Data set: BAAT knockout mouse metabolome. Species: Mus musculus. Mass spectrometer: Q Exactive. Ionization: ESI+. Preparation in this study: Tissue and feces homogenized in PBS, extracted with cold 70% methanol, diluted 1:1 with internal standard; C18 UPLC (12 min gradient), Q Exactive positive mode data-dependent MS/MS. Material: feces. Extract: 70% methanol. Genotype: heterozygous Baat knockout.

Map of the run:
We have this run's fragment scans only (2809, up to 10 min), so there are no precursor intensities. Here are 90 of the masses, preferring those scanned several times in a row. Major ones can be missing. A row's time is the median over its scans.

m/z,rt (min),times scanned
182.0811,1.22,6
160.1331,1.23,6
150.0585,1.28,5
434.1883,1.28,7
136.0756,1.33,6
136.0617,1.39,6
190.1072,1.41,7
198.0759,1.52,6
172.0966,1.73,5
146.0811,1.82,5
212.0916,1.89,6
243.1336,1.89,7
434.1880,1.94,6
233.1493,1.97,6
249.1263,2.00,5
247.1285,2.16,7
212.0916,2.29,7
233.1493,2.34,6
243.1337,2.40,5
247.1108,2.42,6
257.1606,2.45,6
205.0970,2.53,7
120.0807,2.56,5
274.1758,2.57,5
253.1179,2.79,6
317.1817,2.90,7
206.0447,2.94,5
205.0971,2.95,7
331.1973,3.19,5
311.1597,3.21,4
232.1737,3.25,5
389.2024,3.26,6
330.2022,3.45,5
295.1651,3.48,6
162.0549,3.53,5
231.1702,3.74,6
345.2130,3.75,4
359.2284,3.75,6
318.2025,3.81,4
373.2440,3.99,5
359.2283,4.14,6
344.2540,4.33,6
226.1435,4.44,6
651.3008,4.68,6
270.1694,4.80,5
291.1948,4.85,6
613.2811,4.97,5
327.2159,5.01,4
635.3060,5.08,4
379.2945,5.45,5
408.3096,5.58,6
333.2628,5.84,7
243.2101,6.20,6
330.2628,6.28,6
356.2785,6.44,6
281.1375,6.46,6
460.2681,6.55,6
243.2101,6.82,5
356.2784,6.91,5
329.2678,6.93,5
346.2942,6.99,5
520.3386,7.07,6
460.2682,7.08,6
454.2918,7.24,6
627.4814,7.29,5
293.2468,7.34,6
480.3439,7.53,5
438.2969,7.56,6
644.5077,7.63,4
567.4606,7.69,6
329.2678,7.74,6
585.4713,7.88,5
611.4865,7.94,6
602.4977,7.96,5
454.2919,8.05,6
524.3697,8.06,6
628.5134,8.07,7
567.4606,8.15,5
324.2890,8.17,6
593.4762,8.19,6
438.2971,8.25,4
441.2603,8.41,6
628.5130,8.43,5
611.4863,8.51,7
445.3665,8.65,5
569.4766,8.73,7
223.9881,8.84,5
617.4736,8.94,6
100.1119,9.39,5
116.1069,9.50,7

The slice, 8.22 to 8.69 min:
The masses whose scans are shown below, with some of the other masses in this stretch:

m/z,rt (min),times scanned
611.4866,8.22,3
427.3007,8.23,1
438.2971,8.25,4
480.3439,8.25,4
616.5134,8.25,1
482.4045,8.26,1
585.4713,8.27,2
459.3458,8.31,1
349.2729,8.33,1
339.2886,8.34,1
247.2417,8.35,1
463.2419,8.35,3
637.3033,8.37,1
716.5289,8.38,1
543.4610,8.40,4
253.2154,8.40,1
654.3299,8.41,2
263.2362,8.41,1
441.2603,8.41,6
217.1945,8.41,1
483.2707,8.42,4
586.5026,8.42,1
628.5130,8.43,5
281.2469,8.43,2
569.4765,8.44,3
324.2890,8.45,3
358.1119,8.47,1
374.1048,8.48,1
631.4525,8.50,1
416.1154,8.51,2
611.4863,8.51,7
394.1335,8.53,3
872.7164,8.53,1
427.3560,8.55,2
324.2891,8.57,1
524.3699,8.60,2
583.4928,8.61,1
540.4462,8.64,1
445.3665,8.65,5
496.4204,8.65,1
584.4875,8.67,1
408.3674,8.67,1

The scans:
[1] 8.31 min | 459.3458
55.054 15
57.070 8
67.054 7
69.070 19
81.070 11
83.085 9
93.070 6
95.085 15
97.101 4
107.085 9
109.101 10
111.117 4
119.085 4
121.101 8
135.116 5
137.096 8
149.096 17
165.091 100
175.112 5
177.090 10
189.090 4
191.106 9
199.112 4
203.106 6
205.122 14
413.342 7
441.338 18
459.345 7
The ion is C29H47O4+. Likely class: Prenol lipids.
Fragment ions: 55.054 C4H7+ | 57.070 C4H9+ | 67.054 C5H7+ | 69.070 C5H9+ | 81.070 C6H9+ | 83.085 C6H11+ | 93.070 C7H9+ | 95.085 C7H11+ | 107.085 C8H11+ | 109.101 C8H13+ | 111.117 C8H15+ | 121.101 C9H13+ | 135.116 C10H15+ | 137.096 C9H13O+ | 149.096 C10H13O+ | 165.091 C10H13O2+ | 175.112 C12H15O+ | 177.090 C11H13O2+ | 191.106 C12H15O2+ | 199.112 C14H15O+ | 203.106 C13H15O2+ | 205.122 C13H17O2+ | 413.342 C28H45O2+ | 459.345 C29H47O4+ (precursor)

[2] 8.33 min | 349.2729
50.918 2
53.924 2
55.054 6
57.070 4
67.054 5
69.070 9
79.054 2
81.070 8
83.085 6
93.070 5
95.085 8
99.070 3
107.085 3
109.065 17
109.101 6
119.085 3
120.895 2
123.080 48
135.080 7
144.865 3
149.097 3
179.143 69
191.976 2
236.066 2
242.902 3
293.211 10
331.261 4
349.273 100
The ion is C22H37O3+. Likely class: Fatty Acyls.
Fragment ions: 55.054 C4H7+ | 57.070 C4H9+ | 67.054 C5H7+ | 69.070 C5H9+ | 81.070 C6H9+ | 83.085 C6H11+ | 93.070 C7H9+ | 95.085 C7H11+ | 107.085 C8H11+ | 109.065 C7H9O+ | 109.101 C8H13+ | 123.080 C8H11O+ | 135.080 C9H11O+ | 179.143 C12H19O+ | 293.211 C18H29O3+ | 349.273 C22H37O3+ (precursor)

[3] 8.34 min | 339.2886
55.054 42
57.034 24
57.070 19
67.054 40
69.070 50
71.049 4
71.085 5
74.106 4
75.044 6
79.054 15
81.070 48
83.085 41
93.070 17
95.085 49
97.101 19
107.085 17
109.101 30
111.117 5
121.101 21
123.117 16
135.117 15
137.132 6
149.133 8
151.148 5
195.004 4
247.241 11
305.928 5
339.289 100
Ion C21H39O3+, likely [M+H-H2O]+ of C21H40O4; structure open. Likely class: Glycerolipids.
Fragment ions: 55.054 C4H7+ | 57.034 C3H5O+ | 57.070 C4H9+ | 67.054 C5H7+ | 69.070 C5H9+ | 71.049 C4H7O+ | 71.085 C5H11+ | 75.044 C3H7O2+ | 79.054 C6H7+ | 81.070 C6H9+ | 83.085 C6H11+ | 93.070 C7H9+ | 95.085 C7H11+ | 97.101 C7H13+ | 107.085 C8H11+ | 109.101 C8H13+ | 111.117 C8H15+ | 121.101 C9H13+ | 123.117 C9H15+ | 135.117 C10H15+ | 137.132 C10H17+ | 149.133 C11H17+ | 151.148 C11H19+ | 247.241 C18H31+ | 339.289 C21H39O3+ (precursor)

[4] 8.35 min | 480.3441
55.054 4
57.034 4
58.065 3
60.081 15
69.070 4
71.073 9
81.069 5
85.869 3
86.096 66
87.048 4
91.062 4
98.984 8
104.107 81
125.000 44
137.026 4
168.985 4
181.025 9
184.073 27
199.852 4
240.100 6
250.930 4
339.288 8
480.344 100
The ion is C24H51NO6P+. Likely class: Glycerophospholipids.
Fragment ions: 55.054 C4H7+ | 57.034 C3H5O+ | 60.081 C3H10N+ | 69.070 C5H9+ | 81.069 C6H9+ | 86.096 C5H12N+ | 98.984 H4O4P+ | 104.107 C5H14NO+ | 125.000 C2H6O4P+ | 181.025 C5H10O5P+ | 184.073 C5H15NO4P+ | 240.100 C8H19NO5P+ | 339.288 C21H39O3+ | 480.344 C24H51NO6P+ (precursor)

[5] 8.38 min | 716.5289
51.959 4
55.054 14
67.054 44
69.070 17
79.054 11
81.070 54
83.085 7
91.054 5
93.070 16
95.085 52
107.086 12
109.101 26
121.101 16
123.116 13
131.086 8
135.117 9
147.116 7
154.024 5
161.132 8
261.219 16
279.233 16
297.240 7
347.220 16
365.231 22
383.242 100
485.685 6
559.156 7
Best ion formula, uncertain: C39H74NO10+.
Fragment ions: 55.054 C4H7+ | 67.054 C5H7+ | 69.070 C5H9+ | 79.054 C6H7+ | 81.070 C6H9+ | 83.085 C6H11+ | 91.054 C7H7+ | 93.070 C7H9+ | 95.085 C7H11+ | 107.086 C8H11+ | 109.101 C8H13+ | 121.101 C9H13+ | 123.116 C9H15+ | 131.086 C10H11+ | 135.117 C10H15+ | 147.116 C11H15+ | 161.132 C12H17+ | 347.220 C21H31O4+ | 365.231 C21H33O5+ | 383.242 C21H35O6+

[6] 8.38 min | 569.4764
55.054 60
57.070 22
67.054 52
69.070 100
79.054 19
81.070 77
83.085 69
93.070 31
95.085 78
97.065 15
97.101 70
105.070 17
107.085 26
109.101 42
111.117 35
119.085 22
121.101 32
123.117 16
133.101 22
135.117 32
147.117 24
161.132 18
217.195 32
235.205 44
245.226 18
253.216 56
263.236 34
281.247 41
Best ion formula, uncertain: C34H65O6+.
Fragment ions: 55.054 C4H7+ | 57.070 C4H9+ | 67.054 C5H7+ | 69.070 C5H9+ | 79.054 C6H7+ | 81.070 C6H9+ | 83.085 C6H11+ | 93.070 C7H9+ | 95.085 C7H11+ | 97.065 C6H9O+ | 97.101 C7H13+ | 105.070 C8H9+ | 107.085 C8H11+ | 109.101 C8H13+ | 111.117 C8H15+ | 119.085 C9H11+ | 121.101 C9H13+ | 123.117 C9H15+ | 133.101 C10H13+ | 135.117 C10H15+ | 147.117 C11H15+ | 161.132 C12H17+ | 217.195 C16H25+ | 235.205 C16H27O+ | 245.226 C18H29+ | 253.216 C16H29O2+ | 263.236 C18H31O+ | 281.247 C18H33O2+

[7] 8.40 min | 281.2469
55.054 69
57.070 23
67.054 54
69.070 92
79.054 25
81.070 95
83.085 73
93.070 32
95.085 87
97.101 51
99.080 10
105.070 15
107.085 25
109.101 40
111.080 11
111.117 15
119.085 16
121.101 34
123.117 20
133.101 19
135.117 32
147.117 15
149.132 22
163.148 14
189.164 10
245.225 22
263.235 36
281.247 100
The ion is C18H33O2+. Likely class: Fatty Acyls.
Fragment ions: 55.054 C4H7+ | 57.070 C4H9+ | 67.054 C5H7+ | 69.070 C5H9+ | 79.054 C6H7+ | 81.070 C6H9+ | 83.085 C6H11+ | 93.070 C7H9+ | 95.085 C7H11+ | 97.101 C7H13+ | 99.080 C6H11O+ | 105.070 C8H9+ | 107.085 C8H11+ | 109.101 C8H13+ | 111.080 C7H11O+ | 111.117 C8H15+ | 119.085 C9H11+ | 121.101 C9H13+ | 123.117 C9H15+ | 133.101 C10H13+ | 135.117 C10H15+ | 147.117 C11H15+ | 149.132 C11H17+ | 163.148 C12H19+ | 245.225 C18H29+ | 281.247 C18H33O2+ (precursor)

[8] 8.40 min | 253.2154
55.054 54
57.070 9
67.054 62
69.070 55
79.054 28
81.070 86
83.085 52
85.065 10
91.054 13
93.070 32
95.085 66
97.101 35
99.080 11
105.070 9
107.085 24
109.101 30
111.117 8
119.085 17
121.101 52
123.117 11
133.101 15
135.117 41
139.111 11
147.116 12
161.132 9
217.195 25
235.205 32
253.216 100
Level 3: related to FA 18:2;O, with -C2H4O (-44.0262 Da). Likely C16H28O2, observed as [M+H]+. The formula is firmer than the structure.
Fragment ions: 55.054 C4H7+ | 57.070 C4H9+ | 67.054 C5H7+ | 69.070 C5H9+ | 79.054 C6H7+ | 81.070 C6H9+ | 83.085 C6H11+ | 85.065 C5H9O+ | 91.054 C7H7+ | 93.070 C7H9+ | 95.085 C7H11+ | 97.101 C7H13+ | 99.080 C6H11O+ | 105.070 C8H9+ | 107.085 C8H11+ | 109.101 C8H13+ | 111.117 C8H15+ | 119.085 C9H11+ | 121.101 C9H13+ | 123.117 C9H15+ | 133.101 C10H13+ | 135.117 C10H15+ | 139.111 C9H15O+ | 217.195 C16H25+ | 235.205 C16H27O+ | 253.216 C16H29O2+ (precursor)

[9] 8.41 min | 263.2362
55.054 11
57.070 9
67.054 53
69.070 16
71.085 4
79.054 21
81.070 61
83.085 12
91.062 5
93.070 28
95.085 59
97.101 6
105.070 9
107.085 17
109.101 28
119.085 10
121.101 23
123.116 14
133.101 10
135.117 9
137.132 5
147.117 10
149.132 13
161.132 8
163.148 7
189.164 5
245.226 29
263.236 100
The ion is C18H31O+. Likely class: Fatty Acyls.
Fragment ions: 55.054 C4H7+ | 57.070 C4H9+ | 67.054 C5H7+ | 69.070 C5H9+ | 71.085 C5H11+ | 79.054 C6H7+ | 81.070 C6H9+ | 83.085 C6H11+ | 93.070 C7H9+ | 95.085 C7H11+ | 97.101 C7H13+ | 105.070 C8H9+ | 107.085 C8H11+ | 109.101 C8H13+ | 119.085 C9H11+ | 121.101 C9H13+ | 123.116 C9H15+ | 133.101 C10H13+ | 135.117 C10H15+ | 137.132 C10H17+ | 147.117 C11H15+ | 149.132 C11H17+ | 161.132 C12H17+ | 163.148 C12H19+ | 189.164 C14H21+ | 245.226 C18H29+ | 263.236 C18H31O+ (precursor)

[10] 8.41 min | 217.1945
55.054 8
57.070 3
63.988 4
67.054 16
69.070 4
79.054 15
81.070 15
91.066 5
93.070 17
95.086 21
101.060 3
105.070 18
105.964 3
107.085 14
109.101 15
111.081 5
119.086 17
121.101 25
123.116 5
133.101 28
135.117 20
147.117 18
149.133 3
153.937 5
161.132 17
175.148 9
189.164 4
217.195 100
Appears at about the same time as scan 8, and together they fit one molecule, C16H28O2, as [M+H]+ there and [M+H-2H2O]+ here. The ion is then C16H25+.
Fragment ions: 55.054 C4H7+ | 57.070 C4H9+ | 67.054 C5H7+ | 69.070 C5H9+ | 79.054 C6H7+ | 81.070 C6H9+ | 93.070 C7H9+ | 95.086 C7H11+ | 105.070 C8H9+ | 107.085 C8H11+ | 109.101 C8H13+ | 119.086 C9H11+ | 121.101 C9H13+ | 123.116 C9H15+ | 133.101 C10H13+ | 135.117 C10H15+ | 147.117 C11H15+ | 149.133 C11H17+ | 161.132 C12H17+ | 175.148 C13H19+ | 189.164 C14H21+ | 217.195 C16H25+ (precursor)

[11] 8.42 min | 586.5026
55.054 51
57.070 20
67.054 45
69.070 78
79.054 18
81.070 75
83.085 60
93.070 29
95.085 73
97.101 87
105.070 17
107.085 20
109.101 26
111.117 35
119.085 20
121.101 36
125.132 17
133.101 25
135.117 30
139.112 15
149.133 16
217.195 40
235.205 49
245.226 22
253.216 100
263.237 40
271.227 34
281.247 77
Best ion formula, uncertain: C34H68NO6+.
Fragment ions: 55.054 C4H7+ | 57.070 C4H9+ | 67.054 C5H7+ | 69.070 C5H9+ | 79.054 C6H7+ | 81.070 C6H9+ | 83.085 C6H11+ | 93.070 C7H9+ | 95.085 C7H11+ | 97.101 C7H13+ | 105.070 C8H9+ | 107.085 C8H11+ | 109.101 C8H13+ | 111.117 C8H15+ | 119.085 C9H11+ | 121.101 C9H13+ | 125.132 C9H17+ | 133.101 C10H13+ | 135.117 C10H15+ | 139.112 C9H15O+ | 149.133 C11H17+ | 217.195 C16H25+ | 235.205 C16H27O+ | 245.226 C18H29+ | 253.216 C16H29O2+ | 263.237 C18H31O+ | 271.227 C16H31O3+ | 281.247 C18H33O2+

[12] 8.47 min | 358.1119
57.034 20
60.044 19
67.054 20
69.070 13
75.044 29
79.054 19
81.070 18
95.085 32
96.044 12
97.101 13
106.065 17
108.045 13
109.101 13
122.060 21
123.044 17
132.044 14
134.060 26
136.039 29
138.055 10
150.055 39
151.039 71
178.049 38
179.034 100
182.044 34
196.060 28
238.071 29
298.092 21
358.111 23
The ion is C15H20NO9+. Likely class: Carboxylic acids and derivatives.
Fragment ions: 57.034 C3H5O+ | 60.044 C2H6NO+ | 67.054 C5H7+ | 69.070 C5H9+ | 75.044 C3H7O2+ | 79.054 C6H7+ | 81.070 C6H9+ | 95.085 C7H11+ | 96.044 C5H6NO+ | 97.101 C7H13+ | 106.065 C7H8N+ | 108.045 C6H6NO+ | 109.101 C8H13+ | 122.060 C7H8NO+ | 123.044 C7H7O2+ | 132.044 C8H6NO+ | 134.060 C8H8NO+ | 136.039 C7H6NO2+ | 138.055 C7H8NO2+ | 150.055 C8H8NO2+ | 151.039 C8H7O3+ | 178.049 C9H8NO3+ | 179.034 C9H7O4+ | 182.044 C8H8NO4+ | 196.060 C9H10NO4+ | 238.071 C11H12NO5+ | 298.092 C13H16NO7+ | 358.111 C15H20NO9+ (precursor)

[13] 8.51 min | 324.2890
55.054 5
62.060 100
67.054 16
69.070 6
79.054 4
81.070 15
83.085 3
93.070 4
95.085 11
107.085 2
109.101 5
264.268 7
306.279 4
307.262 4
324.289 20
Lipid NAE 18:2 (C20H37NO2, [M+H]+); chains and positions are not fixed.
Fragment ions: 55.054 C4H7+ | 62.060 C2H8NO+ | 67.054 C5H7+ | 69.070 C5H9+ | 79.054 C6H7+ | 81.070 C6H9+ | 95.085 C7H11+ | 109.101 C8H13+ | 264.268 C18H34N+ | 324.289 C20H38NO2+ (precursor)

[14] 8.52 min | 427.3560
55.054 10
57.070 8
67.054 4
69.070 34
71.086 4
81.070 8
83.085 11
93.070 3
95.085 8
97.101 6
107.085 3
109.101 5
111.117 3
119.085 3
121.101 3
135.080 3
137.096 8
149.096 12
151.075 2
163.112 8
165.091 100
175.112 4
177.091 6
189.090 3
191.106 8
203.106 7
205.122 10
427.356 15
The ion is C29H47O2+. Likely class: Prenol lipids.
Fragment ions: 55.054 C4H7+ | 57.070 C4H9+ | 67.054 C5H7+ | 69.070 C5H9+ | 81.070 C6H9+ | 83.085 C6H11+ | 95.085 C7H11+ | 97.101 C7H13+ | 109.101 C8H13+ | 137.096 C9H13O+ | 149.096 C10H13O+ | 163.112 C11H15O+ | 165.091 C10H13O2+ | 177.091 C11H13O2+ | 191.106 C12H15O2+ | 203.106 C13H15O2+ | 205.122 C13H17O2+ | 427.356 C29H47O2+ (precursor)

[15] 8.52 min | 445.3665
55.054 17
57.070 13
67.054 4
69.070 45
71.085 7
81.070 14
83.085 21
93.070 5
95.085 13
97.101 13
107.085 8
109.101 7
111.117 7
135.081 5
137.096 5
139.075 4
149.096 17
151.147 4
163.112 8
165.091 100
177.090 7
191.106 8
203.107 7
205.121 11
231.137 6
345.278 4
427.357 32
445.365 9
The ion is C29H49O3+. Likely class: Prenol lipids.
Fragment ions: 55.054 C4H7+ | 57.070 C4H9+ | 67.054 C5H7+ | 69.070 C5H9+ | 71.085 C5H11+ | 81.070 C6H9+ | 83.085 C6H11+ | 93.070 C7H9+ | 95.085 C7H11+ | 97.101 C7H13+ | 107.085 C8H11+ | 109.101 C8H13+ | 111.117 C8H15+ | 135.081 C9H11O+ | 137.096 C9H13O+ | 149.096 C10H13O+ | 163.112 C11H15O+ | 165.091 C10H13O2+ | 177.090 C11H13O2+ | 191.106 C12H15O2+ | 203.107 C13H15O2+ | 205.121 C13H17O2+ | 231.137 C15H19O2+ | 427.357 C29H47O2+ | 445.365 C29H49O3+ (precursor)

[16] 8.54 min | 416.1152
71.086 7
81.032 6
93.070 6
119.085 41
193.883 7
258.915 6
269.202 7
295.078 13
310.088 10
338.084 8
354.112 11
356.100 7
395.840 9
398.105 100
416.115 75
Ion C15H23NNaO11+, likely [M+Na]+ of C15H23NO11; structure open. Another ion of the same compound would help confirm this.
Fragment ions: 71.086 C5H11+ | 93.070 C7H9+ | 119.085 C9H11+ | 295.078 C12H16NaO7+ | 310.088 C12H17NNaO7+ | 338.084 C13H17NNaO8+ | 398.105 C15H21NNaO10+ | 416.115 C15H23NNaO11+ (precursor)

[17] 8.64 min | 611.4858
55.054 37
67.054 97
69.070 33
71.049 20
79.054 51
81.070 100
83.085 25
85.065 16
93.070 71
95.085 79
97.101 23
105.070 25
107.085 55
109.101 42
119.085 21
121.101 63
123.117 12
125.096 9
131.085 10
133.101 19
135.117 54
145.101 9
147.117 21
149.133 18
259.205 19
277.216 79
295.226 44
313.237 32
Best ion formula, uncertain: C36H67O7+.
Fragment ions: 55.054 C4H7+ | 67.054 C5H7+ | 69.070 C5H9+ | 71.049 C4H7O+ | 79.054 C6H7+ | 81.070 C6H9+ | 83.085 C6H11+ | 85.065 C5H9O+ | 93.070 C7H9+ | 95.085 C7H11+ | 97.101 C7H13+ | 105.070 C8H9+ | 107.085 C8H11+ | 109.101 C8H13+ | 119.085 C9H11+ | 121.101 C9H13+ | 123.117 C9H15+ | 125.096 C8H13O+ | 131.085 C10H11+ | 133.101 C10H13+ | 135.117 C10H15+ | 145.101 C11H13+ | 147.117 C11H15+ | 149.133 C11H17+ | 259.205 C18H27O+ | 277.216 C18H29O2+ | 295.226 C18H31O3+ | 313.237 C18H33O4+
Ranked candidates for C36H68O8 [M+H-H2O]+: 7% CCCCCC=CCC(O)C(O)CCCCCCCC(=O)OC(CCCCCCCC(=O)O)C(O)CCCCCCCCO (in silico) | 6% CCCCCC=CCC(O)C(O)CCCCCCCC(=O)OC(CCCCCCCC(=O)O)C(O)CC(O)CCCCCC (in silico) | 87% other

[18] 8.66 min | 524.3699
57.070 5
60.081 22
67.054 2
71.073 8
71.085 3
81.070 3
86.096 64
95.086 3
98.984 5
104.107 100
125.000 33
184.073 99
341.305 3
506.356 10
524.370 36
Level 3: LPC 18:0 | C26H54NO7P | [M+H]+.
Fragment ions: 57.070 C4H9+ | 60.081 C3H10N+ | 86.096 C5H12N+ | 98.984 H4O4P+ | 104.107 C5H14NO+ | 125.000 C2H6O4P+ | 184.073 C5H15NO4P+ | 524.370 C26H55NO7P+ (precursor)

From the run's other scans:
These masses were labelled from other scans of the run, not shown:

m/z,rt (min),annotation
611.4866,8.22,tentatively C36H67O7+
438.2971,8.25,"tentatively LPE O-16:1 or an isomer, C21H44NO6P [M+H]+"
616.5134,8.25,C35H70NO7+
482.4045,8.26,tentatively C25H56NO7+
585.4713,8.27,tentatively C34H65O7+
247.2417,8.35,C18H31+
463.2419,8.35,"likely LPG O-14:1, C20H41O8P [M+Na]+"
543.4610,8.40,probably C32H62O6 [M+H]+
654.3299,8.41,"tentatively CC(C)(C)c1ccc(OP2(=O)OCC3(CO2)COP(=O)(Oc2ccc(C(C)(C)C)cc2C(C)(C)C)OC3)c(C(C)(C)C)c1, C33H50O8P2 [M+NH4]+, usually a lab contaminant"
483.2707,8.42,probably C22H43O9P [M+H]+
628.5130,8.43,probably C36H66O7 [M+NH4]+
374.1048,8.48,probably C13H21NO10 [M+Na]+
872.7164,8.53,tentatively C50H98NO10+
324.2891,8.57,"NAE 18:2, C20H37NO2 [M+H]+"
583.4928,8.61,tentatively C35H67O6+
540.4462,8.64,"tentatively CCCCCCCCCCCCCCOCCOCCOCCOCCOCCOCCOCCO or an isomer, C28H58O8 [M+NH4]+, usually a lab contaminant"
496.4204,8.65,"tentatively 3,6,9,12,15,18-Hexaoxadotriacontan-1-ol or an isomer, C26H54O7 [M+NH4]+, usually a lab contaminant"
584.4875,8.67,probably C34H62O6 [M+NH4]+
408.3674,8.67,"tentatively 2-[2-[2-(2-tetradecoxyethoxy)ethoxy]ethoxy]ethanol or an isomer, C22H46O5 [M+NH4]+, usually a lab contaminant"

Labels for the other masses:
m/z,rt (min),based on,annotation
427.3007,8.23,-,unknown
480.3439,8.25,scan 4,C24H51NO6P+
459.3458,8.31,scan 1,C29H47O4+
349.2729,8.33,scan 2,C22H37O3+
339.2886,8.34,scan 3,probably C21H40O4 [M+H-H2O]+
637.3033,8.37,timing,"probably [M+H]+ of the molecule that gives 654.3299 (C33H50O8P2), usually a lab contaminant"
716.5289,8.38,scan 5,tentatively C39H74NO10+
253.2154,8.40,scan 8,probably C16H28O2 [M+H]+
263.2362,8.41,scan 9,C18H31O+
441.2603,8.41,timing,probably [M+H]+ of the molecule that gives 463.2419 (likely LPG O-14:1)
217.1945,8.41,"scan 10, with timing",probably [M+H-2H2O]+ of the molecule that gives 253.2154 (C16H28O2)
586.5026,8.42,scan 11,tentatively C34H68NO6+
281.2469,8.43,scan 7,C18H33O2+
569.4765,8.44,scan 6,tentatively C34H65O6+
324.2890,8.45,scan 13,"NAE 18:2, C20H37NO2 [M+H]+"
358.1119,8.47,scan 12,C15H20NO9+
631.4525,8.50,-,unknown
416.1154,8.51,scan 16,probably C15H23NO11 [M+Na]+
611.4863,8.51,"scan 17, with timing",probably [M+H]+ of the molecule that gives 628.5130 (C36H66O7)
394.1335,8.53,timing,probably [M+H]+ of the molecule that gives 416.1154 (C15H23NO11)
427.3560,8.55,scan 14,C29H47O2+
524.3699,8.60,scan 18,"LPC 18:0, C26H54NO7P [M+H]+"
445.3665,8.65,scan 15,C29H49O3+

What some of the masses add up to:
- At 8.35 min, 2 masses probably come from one molecule, likely LPG O-14:1 (C20H41O8P): 463.2419 [M+Na]+ and 441.2603 [M+H]+.
- At 8.40 min, 2 masses probably come from one molecule, C16H28O2: 253.2154 [M+H]+ and 217.1945 [M+H-2H2O]+.
- At 8.41 min, 2 masses probably come from one molecule, tentatively CC(C)(C)c1ccc(OP2(=O)OCC3(CO2)COP(=O)(Oc2ccc(C(C)(C)C)cc2C(C)(C)C)OC3)c(C(C)(C)C)c1 (C33H50O8P2), usually a lab contaminant: 654.3299 [M+NH4]+ and 637.3033 [M+H]+.
- At 8.43 min, 2 masses probably come from one molecule, C36H66O7: 628.5130 [M+NH4]+ and 611.4863 [M+H]+.
- At 8.51 min, 2 masses probably come from one molecule, C15H23NO11: 416.1154 [M+Na]+ and 394.1335 [M+H]+.